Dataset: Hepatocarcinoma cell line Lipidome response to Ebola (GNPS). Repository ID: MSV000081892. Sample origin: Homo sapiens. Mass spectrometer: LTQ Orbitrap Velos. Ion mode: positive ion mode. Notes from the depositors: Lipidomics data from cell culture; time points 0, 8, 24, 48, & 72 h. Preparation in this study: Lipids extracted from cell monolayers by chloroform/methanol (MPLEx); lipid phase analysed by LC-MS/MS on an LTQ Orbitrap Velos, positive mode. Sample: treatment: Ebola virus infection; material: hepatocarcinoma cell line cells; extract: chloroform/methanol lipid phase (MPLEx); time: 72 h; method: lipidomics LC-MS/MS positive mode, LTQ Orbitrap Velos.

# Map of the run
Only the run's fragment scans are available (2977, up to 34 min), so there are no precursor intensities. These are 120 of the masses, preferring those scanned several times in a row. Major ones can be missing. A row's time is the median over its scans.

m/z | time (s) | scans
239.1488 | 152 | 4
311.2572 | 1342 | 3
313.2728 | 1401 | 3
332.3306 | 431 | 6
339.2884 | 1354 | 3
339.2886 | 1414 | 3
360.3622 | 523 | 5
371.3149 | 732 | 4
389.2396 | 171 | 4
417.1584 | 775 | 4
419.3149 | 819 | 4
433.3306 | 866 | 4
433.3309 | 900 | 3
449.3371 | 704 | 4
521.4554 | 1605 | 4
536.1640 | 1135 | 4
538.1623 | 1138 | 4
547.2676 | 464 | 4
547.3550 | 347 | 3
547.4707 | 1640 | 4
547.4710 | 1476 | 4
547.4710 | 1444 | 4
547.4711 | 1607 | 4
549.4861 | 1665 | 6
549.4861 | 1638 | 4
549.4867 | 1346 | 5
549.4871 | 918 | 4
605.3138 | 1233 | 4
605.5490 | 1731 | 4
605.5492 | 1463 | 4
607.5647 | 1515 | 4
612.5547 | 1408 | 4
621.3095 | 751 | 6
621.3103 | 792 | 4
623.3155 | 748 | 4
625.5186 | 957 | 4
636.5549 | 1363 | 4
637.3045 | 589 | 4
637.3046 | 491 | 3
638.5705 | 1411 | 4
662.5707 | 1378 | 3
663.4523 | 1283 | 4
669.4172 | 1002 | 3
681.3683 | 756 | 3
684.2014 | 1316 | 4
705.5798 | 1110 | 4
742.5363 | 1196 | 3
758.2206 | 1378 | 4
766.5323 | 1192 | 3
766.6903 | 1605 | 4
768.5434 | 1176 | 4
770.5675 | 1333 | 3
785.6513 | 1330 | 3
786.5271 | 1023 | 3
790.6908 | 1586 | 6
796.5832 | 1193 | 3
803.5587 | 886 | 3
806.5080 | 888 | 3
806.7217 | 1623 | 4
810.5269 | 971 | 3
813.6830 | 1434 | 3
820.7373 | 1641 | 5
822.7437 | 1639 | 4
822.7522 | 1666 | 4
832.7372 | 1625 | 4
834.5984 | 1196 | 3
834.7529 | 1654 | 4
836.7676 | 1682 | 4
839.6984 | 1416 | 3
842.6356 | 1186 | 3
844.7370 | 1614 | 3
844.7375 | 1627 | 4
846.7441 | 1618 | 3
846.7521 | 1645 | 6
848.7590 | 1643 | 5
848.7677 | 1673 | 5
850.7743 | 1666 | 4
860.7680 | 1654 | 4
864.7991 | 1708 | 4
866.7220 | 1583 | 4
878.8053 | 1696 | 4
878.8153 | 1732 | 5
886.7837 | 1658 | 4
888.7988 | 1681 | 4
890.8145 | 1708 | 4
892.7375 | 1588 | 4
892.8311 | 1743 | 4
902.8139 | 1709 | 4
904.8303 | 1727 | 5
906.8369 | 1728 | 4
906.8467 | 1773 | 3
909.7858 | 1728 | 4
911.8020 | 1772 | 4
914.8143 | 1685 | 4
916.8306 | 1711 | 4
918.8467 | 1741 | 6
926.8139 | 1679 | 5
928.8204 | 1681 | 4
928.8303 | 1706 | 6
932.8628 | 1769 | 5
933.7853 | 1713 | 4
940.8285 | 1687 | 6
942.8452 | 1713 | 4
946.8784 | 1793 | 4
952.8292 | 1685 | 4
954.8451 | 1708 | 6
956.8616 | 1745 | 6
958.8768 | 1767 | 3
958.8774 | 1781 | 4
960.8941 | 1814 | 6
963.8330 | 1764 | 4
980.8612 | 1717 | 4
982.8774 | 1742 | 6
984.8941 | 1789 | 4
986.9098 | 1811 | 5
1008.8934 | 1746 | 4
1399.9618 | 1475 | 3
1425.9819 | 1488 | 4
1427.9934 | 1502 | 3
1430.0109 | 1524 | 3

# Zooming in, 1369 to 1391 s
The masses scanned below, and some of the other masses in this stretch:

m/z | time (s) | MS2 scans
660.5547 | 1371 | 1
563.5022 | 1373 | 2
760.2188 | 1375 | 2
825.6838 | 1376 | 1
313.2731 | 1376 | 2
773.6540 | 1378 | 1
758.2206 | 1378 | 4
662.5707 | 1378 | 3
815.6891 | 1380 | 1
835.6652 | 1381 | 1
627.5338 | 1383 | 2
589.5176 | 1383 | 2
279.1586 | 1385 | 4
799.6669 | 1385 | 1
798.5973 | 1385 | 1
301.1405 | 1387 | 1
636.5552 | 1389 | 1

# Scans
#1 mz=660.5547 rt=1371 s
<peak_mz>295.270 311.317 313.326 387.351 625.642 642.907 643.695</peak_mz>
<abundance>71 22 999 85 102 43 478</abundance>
Ion formula C41H74NO5+; adduct and structure open. A better scan would help confirm this. Some main peaks are unassigned, so the spectrum may be mixed.

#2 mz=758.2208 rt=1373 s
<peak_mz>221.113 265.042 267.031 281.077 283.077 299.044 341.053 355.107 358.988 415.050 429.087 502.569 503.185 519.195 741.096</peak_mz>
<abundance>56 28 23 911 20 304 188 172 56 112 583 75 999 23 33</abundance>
Reads as siloxane background ion. A better scan would help confirm this. Estimated probability 0.93.

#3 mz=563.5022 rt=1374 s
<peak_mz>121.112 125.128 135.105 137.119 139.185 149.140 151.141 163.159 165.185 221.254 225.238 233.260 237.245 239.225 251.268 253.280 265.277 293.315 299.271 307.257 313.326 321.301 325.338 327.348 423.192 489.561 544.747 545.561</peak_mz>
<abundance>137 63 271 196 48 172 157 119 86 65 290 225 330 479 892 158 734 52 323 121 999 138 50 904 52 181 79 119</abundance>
Ion formula C36H67O4+; adduct and structure open. A better scan would help confirm this. Some main peaks are unassigned, so the spectrum may be mixed.

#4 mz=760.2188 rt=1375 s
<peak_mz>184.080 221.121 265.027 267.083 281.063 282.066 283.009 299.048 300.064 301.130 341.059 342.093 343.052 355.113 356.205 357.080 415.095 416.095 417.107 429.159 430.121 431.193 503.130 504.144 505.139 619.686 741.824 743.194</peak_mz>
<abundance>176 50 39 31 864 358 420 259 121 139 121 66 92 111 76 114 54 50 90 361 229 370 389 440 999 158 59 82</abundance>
Reads as siloxane background ion. A better scan would help confirm this. Estimated probability 0.93.

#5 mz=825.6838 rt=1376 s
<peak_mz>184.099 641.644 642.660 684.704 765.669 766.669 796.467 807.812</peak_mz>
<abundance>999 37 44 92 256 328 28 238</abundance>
Tentatively the lipid SM 43:3;O2 (C48H93N2O6P, [M+H]+). A better scan would help confirm this. Estimated probability 0.68.

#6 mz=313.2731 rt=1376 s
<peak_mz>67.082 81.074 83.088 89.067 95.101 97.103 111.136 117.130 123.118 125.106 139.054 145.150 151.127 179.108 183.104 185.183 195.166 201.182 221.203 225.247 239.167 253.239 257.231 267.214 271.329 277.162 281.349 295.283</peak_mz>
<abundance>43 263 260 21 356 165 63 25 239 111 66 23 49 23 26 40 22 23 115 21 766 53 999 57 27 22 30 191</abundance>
Ion formula C19H37O3+; adduct and structure open. A better scan would help confirm this. Some main peaks are unassigned, so the spectrum may be mixed.

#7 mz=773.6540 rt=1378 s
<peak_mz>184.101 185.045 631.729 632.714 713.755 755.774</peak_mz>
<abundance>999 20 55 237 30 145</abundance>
Tentatively the lipid PE-Cer 42:1;O2 (C44H89N2O6P, [M+H]+). A better scan would help confirm this. Estimated probability 0.61.

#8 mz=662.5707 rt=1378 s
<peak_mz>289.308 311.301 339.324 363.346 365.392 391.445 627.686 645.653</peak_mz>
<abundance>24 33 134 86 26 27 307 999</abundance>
Tentative composition C41H76NO5+. A better scan would help confirm this. Some main peaks are unassigned, so the spectrum may be mixed.

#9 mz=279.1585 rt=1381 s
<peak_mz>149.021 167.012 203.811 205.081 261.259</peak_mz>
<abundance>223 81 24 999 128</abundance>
Ion formula C16H23O4+; adduct and structure open. A better scan would help confirm this. Some main peaks are unassigned, so the spectrum may be mixed.

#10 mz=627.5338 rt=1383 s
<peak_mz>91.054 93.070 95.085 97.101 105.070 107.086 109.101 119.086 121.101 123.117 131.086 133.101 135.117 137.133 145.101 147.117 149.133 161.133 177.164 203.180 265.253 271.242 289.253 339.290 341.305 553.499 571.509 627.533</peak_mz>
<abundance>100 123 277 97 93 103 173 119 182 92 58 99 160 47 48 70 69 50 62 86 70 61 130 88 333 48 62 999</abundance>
C41H71O4+; most likely C41H72O5 as [M+H-H2O]+. No structure assigned. Estimated probability 0.93. Likely class: Glycerolipids.

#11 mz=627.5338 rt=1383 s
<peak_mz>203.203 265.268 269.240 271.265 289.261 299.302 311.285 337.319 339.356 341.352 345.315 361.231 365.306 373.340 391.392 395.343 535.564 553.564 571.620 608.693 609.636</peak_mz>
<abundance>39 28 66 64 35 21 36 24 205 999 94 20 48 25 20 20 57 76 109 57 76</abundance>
Ion formula C41H71O4+; adduct and structure open. A better scan would help confirm this. Some main peaks are unassigned, so the spectrum may be mixed.

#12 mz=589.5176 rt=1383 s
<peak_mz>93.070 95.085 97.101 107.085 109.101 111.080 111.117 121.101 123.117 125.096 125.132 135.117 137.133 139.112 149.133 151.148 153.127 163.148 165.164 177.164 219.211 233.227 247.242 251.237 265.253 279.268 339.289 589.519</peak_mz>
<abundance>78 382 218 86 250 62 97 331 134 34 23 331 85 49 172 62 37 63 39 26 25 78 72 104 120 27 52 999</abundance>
Ion formula C38H69O4+; adduct and structure open. Estimated probability 0.99. Likely class: Glycerolipids.

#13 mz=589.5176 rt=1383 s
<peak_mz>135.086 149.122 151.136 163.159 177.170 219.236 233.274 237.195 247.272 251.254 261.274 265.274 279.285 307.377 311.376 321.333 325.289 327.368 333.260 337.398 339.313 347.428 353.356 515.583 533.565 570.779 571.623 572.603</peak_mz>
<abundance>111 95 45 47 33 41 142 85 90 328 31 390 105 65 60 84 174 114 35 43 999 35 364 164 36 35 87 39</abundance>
Ion formula C38H69O4+; adduct and structure open. A better scan would help confirm this. Some main peaks are unassigned, so the spectrum may be mixed.

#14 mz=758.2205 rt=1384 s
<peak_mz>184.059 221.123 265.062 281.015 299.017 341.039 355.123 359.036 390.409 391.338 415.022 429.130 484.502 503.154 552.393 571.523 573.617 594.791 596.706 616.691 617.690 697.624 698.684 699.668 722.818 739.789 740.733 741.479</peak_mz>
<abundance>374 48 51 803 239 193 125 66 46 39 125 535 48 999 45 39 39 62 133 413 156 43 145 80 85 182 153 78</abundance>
Reads as siloxane background ion. A better scan would help confirm this. Estimated probability 0.93.

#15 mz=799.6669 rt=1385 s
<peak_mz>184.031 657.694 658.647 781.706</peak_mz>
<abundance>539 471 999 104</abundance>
Tentative composition C46H92N2O6P+. Estimated probability 0.72.

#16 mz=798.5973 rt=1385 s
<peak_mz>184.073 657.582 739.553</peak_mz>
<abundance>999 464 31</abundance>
Ion formula C45H85NO8P+; adduct and structure open. Estimated probability 0.99. Likely class: Glycerophospholipids.

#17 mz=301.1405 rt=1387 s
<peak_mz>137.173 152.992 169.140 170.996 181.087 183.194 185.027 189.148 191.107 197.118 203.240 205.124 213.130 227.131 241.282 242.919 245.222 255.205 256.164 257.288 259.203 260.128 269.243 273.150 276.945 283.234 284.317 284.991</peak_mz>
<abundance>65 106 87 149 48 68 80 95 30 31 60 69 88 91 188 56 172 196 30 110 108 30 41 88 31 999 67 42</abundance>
Tentative composition C16H22NaO4+. Some main peaks are unassigned, so the spectrum may be mixed.

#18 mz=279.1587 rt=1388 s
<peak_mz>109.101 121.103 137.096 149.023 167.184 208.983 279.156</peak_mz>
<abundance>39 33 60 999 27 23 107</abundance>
Fragment formulas: 149.023 C8H5O3+, 137.096 C9H13O+. [M+H]+ of C16H22O4; a weak lead is Dibutyl phthalate, CCCCOC(=O)c1ccccc1C(=O)OCCCC or something close to it. Estimated probability 0.51. Likely class: Benzene and substituted derivatives.

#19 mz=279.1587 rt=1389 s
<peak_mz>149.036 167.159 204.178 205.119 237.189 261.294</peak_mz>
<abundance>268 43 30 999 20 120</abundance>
Ion formula C16H23O4+; adduct and structure open. A better scan would help confirm this. Some main peaks are unassigned, so the spectrum may be mixed.

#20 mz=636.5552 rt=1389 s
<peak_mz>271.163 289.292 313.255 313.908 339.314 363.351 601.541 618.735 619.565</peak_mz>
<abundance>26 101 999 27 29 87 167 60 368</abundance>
Ion formula C39H74NO5+; adduct and structure open. A better scan would help confirm this.

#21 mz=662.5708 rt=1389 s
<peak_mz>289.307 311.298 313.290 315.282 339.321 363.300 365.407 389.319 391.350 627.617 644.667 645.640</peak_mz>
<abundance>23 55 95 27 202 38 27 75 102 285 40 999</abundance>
Reads as inorganic or metal-containing ion. Estimated probability 0.80.

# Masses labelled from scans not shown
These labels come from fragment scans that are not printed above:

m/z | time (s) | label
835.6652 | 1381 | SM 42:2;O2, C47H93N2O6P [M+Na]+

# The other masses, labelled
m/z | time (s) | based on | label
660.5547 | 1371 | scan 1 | probably C41H74NO5+ (the spectrum may be mixed)
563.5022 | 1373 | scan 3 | probably C36H67O4+ (the spectrum may be mixed)
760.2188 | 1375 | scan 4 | probably a siloxane background ion
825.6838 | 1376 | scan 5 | tentatively SM 43:3;O2, C48H93N2O6P [M+H]+
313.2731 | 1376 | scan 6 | probably C19H37O3+ (the spectrum may be mixed)
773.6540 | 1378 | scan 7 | tentatively PE-Cer 42:1;O2, C44H89N2O6P [M+H]+
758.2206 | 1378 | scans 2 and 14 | probably a siloxane background ion
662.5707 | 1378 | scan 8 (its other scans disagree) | tentatively C41H76NO5+ (the spectrum may be mixed)
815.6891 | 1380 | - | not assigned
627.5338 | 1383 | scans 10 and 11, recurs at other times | probably C41H72O5 [M+H-H2O]+ (perhaps background, or a peak's tail)
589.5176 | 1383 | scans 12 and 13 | C38H69O4+
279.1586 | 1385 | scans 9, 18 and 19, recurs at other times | tentatively Dibutyl phthalate or an isomer, C16H22O4 [M+H]+, usually a lab contaminant (perhaps background, or a peak's tail)
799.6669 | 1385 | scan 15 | tentatively C46H92N2O6P+
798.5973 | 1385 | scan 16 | C45H85NO8P+
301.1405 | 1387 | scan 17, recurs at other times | tentatively C16H22NaO4+ (the spectrum may be mixed) (perhaps background, or a peak's tail)
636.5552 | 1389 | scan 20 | probably C39H74NO5+